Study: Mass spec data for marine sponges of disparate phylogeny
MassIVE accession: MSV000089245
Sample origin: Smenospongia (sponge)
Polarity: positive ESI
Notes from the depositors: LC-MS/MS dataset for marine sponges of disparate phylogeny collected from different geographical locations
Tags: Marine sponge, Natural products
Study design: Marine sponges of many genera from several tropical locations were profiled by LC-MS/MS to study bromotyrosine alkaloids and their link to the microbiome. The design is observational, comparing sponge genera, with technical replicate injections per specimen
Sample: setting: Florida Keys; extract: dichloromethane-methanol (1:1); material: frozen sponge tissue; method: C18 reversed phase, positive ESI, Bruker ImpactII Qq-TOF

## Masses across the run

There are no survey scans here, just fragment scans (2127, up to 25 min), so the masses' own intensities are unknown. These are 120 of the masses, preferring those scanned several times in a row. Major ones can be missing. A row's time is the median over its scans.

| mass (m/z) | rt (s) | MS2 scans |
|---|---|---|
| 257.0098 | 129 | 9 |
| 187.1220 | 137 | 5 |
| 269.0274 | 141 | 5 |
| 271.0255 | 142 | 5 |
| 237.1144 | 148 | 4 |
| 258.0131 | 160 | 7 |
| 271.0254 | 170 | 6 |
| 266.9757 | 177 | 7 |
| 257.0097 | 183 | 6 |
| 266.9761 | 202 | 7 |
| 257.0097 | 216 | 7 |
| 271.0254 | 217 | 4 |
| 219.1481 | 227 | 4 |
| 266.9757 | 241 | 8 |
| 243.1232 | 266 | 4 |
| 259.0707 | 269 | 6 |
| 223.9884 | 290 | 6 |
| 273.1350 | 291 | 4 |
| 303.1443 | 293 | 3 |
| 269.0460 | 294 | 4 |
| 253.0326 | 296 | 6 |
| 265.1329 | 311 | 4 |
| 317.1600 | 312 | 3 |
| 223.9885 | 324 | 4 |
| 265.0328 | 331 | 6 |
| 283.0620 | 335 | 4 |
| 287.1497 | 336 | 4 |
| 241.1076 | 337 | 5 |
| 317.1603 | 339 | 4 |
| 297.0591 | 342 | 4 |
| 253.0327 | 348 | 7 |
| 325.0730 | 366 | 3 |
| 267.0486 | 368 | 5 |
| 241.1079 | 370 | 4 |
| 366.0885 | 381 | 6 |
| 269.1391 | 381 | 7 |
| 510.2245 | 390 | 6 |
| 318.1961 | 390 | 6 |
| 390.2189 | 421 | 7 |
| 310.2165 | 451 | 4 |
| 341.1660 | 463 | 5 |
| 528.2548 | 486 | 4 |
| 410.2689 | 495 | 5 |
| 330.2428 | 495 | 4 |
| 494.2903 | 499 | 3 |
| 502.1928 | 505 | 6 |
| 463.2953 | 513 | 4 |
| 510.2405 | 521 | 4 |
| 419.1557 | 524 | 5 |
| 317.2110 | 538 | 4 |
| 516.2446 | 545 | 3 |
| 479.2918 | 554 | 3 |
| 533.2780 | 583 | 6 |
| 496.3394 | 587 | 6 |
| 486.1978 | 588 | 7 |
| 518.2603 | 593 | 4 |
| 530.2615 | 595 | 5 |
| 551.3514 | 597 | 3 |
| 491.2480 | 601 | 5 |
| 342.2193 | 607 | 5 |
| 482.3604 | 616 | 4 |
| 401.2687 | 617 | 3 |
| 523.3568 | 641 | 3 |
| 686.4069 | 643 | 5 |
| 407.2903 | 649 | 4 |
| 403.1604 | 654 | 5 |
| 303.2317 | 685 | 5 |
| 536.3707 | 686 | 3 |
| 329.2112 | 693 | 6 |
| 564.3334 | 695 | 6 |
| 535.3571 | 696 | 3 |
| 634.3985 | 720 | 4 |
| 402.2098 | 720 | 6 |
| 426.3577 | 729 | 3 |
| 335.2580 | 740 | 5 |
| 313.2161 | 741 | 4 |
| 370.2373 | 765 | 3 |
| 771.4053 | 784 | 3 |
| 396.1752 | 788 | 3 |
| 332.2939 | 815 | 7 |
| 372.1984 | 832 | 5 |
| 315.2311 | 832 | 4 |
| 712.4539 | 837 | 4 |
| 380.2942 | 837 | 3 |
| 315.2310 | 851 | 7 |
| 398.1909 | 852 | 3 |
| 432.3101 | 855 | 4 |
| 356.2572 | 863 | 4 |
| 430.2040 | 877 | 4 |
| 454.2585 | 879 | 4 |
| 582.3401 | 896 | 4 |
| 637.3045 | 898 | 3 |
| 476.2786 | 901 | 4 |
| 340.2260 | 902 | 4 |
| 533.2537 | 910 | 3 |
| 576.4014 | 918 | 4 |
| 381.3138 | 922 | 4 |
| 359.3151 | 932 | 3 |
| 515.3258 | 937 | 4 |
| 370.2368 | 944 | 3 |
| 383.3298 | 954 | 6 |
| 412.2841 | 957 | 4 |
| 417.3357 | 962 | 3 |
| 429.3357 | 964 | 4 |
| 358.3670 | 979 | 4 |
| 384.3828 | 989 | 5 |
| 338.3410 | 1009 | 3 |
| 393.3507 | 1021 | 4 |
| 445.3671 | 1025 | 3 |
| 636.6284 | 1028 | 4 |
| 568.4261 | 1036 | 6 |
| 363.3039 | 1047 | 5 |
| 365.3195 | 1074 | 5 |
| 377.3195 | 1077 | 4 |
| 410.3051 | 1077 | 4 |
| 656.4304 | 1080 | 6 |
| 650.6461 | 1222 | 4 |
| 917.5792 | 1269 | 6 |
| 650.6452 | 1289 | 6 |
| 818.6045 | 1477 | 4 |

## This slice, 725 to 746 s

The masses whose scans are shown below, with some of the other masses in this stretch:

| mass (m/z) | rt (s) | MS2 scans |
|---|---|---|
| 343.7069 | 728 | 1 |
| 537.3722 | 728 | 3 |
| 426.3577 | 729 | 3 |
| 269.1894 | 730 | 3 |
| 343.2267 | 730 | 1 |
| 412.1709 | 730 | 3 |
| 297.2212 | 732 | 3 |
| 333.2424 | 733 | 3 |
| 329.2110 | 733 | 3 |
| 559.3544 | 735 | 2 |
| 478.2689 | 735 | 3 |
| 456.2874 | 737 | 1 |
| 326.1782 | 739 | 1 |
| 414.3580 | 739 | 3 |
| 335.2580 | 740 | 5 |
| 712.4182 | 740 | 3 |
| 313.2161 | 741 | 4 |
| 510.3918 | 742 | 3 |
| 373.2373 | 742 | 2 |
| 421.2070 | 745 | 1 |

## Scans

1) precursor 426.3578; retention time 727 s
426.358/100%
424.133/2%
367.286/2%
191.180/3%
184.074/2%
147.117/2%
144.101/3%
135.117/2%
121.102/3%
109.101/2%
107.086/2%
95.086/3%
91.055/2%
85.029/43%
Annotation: Lipid: CAR 18:1 (C25H47NO4, [M+H]+).

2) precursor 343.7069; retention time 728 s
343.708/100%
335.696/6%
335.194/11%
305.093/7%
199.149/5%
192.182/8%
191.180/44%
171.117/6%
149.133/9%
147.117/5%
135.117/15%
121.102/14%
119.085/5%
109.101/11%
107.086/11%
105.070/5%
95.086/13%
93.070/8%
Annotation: Small ions: 135.117 C10H15+, 121.102 C9H13+, 109.101 C8H13+, 107.086 C8H11+, 95.086 C7H11+. No formula scored well. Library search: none.

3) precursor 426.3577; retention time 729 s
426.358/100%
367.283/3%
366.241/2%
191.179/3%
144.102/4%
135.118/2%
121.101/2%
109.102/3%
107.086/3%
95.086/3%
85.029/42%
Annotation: Ion formula C25H48NO4+; adduct and structure open. Confidence 1.00.

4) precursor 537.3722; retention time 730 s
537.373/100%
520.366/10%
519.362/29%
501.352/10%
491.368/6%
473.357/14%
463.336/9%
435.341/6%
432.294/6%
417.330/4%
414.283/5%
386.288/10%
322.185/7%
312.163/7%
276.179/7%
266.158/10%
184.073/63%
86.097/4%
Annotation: Losses from the precursor: H2O to 519.362, 2 H2O to 501.352, CH2O2 + H2O to 473.357. Small ions: 86.097 C5H12N+. Ranked ion formulas (unconfirmed): C30H53N2O4S+ 0.82. If right, neutral C30H52N2O4S, [M+H]+. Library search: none.

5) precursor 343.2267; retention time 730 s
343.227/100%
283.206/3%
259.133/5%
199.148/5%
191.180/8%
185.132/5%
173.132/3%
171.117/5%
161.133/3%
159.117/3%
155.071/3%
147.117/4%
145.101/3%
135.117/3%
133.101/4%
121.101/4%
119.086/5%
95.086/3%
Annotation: Ion formula C22H31O3+; adduct and structure open. Confidence 1.00.
Candidates for C22H30O3 [M+H]+, with the chance of each: 9,10-Deoxytridachione, CCC=C(C)C1C(C)=CC(C)=CC1(C)c1oc(OC)c(C)c(=O)c1C, p=0.24 | CCC1C2(C)C=C(C)C=C(C)C2C1(C)c1oc(OC)c(C)c(=O)c1C, p=0.05 | CCC=C(C)C=C(C)C=C(C)C=C(C)c1oc(OC)c(C)c(=O)c1C, p=0.04 | none of these, p=0.67

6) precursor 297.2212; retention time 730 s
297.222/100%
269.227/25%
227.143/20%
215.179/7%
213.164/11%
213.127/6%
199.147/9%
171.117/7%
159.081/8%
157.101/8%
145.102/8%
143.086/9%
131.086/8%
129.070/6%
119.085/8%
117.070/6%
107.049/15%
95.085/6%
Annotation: Ion formula C21H29O+; adduct and structure open. Confidence 0.98.

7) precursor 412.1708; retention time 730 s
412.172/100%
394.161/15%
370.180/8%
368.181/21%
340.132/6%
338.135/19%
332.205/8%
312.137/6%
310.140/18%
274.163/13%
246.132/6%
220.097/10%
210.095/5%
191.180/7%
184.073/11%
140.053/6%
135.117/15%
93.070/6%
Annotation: Losses from the precursor: H2O to 394.161, CO2 to 368.181. Small ions: 135.117 C10H15+, 93.070 C7H9+. Ranked ion formulas (unconfirmed): C20H31NO4PS+ 0.63. If right, neutral C20H30NO4PS, [M+H]+. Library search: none.

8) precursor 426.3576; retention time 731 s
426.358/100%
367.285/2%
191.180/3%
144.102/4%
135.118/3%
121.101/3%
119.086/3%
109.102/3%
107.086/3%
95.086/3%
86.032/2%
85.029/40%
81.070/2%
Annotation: Fragments are those of a acylcarnitine. Mass fits CAR 18:1, C25H47NO4, as [M+H]+.

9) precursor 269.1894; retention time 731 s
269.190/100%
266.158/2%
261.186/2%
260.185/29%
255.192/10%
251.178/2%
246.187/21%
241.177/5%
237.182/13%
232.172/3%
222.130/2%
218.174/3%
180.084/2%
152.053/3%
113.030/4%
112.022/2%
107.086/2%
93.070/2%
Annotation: Tentative composition C19H25O+. The call may need more than this one scan.

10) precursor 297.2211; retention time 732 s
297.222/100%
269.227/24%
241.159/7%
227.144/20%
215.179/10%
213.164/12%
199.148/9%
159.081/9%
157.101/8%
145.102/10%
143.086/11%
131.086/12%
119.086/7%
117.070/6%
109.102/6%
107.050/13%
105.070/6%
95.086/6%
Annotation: Ion formula C21H29O+; adduct and structure open. Confidence 0.98.

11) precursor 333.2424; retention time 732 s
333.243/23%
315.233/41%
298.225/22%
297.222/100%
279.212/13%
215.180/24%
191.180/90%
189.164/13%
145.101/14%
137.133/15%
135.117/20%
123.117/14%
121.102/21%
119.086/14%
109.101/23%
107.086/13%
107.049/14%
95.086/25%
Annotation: Ion formula C21H33O3+; adduct and structure open. Confidence 0.99.

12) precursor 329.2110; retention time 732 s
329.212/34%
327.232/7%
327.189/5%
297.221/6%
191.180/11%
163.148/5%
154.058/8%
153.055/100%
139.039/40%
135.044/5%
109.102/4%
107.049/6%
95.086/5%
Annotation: Likely formula C21H28O3 ([M+H]+, ion C21H29O3+). Confidence 0.74.

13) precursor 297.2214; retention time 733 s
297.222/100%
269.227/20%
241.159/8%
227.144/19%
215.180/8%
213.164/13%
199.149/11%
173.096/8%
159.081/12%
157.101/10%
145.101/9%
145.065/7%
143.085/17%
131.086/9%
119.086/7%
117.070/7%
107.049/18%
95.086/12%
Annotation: Ion formula C21H29O+; adduct and structure open. Confidence 0.98.

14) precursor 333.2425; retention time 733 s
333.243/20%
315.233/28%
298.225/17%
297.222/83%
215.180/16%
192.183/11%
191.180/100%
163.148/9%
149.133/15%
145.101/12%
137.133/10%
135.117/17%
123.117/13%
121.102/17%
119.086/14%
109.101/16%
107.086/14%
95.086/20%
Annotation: Ion formula C21H33O3+; adduct and structure open. Confidence 0.99.

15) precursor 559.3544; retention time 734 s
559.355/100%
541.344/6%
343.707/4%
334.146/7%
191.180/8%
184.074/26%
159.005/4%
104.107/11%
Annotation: Losses from the precursor: H2O to 541.344. Small ions: 104.107 C5H14NO+. Possible markers: 104.107 (choline). No formula scored well. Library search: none.

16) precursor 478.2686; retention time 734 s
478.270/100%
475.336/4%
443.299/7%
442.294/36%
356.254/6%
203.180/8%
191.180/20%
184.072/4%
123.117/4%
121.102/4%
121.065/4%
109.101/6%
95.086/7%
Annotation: Losses from the precursor: HCl to 442.294. Tentative composition C25H42ClNNaO4+. Confidence 0.51.

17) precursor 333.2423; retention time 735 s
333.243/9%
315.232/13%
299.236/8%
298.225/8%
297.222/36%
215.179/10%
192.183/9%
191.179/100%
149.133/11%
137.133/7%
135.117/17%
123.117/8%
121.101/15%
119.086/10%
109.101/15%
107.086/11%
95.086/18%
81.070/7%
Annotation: Ion formula C21H33O3+; adduct and structure open. Confidence 0.99.

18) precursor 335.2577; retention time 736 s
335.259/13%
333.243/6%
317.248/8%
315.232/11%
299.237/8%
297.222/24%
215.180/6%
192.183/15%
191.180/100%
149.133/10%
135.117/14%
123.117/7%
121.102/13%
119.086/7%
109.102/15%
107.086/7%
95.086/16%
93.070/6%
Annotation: Ion formula C21H35O3+; adduct and structure open. Confidence 0.99.

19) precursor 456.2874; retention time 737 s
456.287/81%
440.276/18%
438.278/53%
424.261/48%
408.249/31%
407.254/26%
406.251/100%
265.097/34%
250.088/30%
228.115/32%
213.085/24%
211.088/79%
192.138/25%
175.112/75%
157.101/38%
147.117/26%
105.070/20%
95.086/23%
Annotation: Losses from the precursor: H2O to 438.278, CH4O to 424.261. Tentative composition C25H43ClNO4+. Confidence 0.54.

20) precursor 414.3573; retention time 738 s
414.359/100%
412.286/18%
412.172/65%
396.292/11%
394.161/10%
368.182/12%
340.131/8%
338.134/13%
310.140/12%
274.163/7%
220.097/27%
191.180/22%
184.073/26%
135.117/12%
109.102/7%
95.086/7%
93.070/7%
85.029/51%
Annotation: Small ions: 135.117 C10H15+, 109.102 C8H13+, 95.086 C7H11+, 93.070 C7H9+, 85.029 C4H5O2+. No formula scored well. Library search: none.

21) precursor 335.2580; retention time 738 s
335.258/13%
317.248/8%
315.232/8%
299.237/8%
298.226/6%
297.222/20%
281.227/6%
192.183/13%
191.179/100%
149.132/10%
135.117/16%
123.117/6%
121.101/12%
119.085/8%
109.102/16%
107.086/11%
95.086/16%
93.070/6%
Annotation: Ion formula C21H35O3+; adduct and structure open. Confidence 0.99.

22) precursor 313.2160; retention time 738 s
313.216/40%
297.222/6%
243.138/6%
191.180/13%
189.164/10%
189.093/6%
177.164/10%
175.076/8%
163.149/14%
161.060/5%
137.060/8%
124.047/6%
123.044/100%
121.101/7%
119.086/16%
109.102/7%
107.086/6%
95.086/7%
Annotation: Level 4: C21H29O2+.

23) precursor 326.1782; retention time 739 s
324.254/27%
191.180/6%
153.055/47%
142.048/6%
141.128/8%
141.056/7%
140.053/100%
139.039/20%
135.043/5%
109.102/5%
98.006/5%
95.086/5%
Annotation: Small ions: 109.102 C8H13+, 95.086 C7H11+. Ranked ion formulas (unconfirmed): C17H28NO3S+ 0.84. If right, neutral C17H27NO3S, [M+H]+. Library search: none.

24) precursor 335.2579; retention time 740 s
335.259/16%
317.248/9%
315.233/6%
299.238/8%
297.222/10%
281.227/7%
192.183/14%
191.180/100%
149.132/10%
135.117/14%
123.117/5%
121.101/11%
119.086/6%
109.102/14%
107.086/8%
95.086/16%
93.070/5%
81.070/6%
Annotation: Ion formula C21H35O3+; adduct and structure open. Confidence 0.99.

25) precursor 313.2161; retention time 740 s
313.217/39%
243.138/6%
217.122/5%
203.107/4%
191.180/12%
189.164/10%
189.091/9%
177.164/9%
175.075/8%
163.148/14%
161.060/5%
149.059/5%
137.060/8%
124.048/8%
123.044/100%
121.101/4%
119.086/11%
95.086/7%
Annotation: The ion is best explained as C21H29O2+.

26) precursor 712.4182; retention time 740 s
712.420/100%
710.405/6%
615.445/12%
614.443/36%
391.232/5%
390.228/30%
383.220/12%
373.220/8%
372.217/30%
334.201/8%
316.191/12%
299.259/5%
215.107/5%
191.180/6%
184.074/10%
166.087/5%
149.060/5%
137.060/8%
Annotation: Losses from the precursor: H3PO4 to 614.443. No formula scored well. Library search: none.

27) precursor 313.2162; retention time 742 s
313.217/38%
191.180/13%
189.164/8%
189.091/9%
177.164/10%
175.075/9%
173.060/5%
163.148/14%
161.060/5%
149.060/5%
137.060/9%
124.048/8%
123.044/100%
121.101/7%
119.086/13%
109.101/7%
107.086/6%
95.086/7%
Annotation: Formula only (level 4): ion C21H29O2+; adduct uncertain.

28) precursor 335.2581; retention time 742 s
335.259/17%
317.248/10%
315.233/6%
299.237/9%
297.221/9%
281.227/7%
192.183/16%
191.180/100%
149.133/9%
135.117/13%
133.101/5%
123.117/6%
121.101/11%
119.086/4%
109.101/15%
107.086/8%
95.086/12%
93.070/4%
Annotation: Ion formula C21H35O3+; adduct and structure open. Confidence 0.99.

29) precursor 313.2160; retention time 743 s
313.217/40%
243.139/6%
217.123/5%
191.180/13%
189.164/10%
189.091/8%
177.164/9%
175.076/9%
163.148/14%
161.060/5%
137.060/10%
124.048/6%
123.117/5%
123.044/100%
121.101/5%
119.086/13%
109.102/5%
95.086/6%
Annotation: Level 4: C21H29O2+.

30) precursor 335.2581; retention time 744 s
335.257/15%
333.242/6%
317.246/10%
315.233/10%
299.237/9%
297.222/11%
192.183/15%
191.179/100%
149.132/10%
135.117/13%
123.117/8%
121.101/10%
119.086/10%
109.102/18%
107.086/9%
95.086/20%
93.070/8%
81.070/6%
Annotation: Ion formula C21H35O3+; adduct and structure open. Confidence 0.99.

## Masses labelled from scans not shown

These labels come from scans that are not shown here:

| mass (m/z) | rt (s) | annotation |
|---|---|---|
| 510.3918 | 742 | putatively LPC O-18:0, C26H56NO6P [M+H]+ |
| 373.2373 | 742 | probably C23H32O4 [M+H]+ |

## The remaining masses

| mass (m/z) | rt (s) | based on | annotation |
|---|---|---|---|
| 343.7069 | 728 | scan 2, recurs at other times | not assigned (perhaps background, or a peak's tail) |
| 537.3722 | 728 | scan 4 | not assigned |
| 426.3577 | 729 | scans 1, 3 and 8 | CAR 18:1, C25H47NO4 [M+H]+ |
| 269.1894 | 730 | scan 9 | tentatively C19H25O+ |
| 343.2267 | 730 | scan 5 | C22H31O3+ |
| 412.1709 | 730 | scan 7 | not assigned |
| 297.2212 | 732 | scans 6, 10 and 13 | C21H29O+ |
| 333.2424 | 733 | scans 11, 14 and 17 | C21H33O3+ |
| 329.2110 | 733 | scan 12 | probably C21H28O3 [M+H]+ |
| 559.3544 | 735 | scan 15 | not assigned |
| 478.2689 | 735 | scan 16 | tentatively C25H42ClNNaO4+ |
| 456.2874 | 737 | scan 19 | tentatively C25H43ClNO4+ |
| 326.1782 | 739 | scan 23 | not assigned |
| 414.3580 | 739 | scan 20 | not assigned |
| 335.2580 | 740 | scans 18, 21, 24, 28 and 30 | C21H35O3+ |
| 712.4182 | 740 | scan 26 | not assigned |
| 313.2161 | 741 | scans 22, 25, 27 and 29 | C21H29O2+ |
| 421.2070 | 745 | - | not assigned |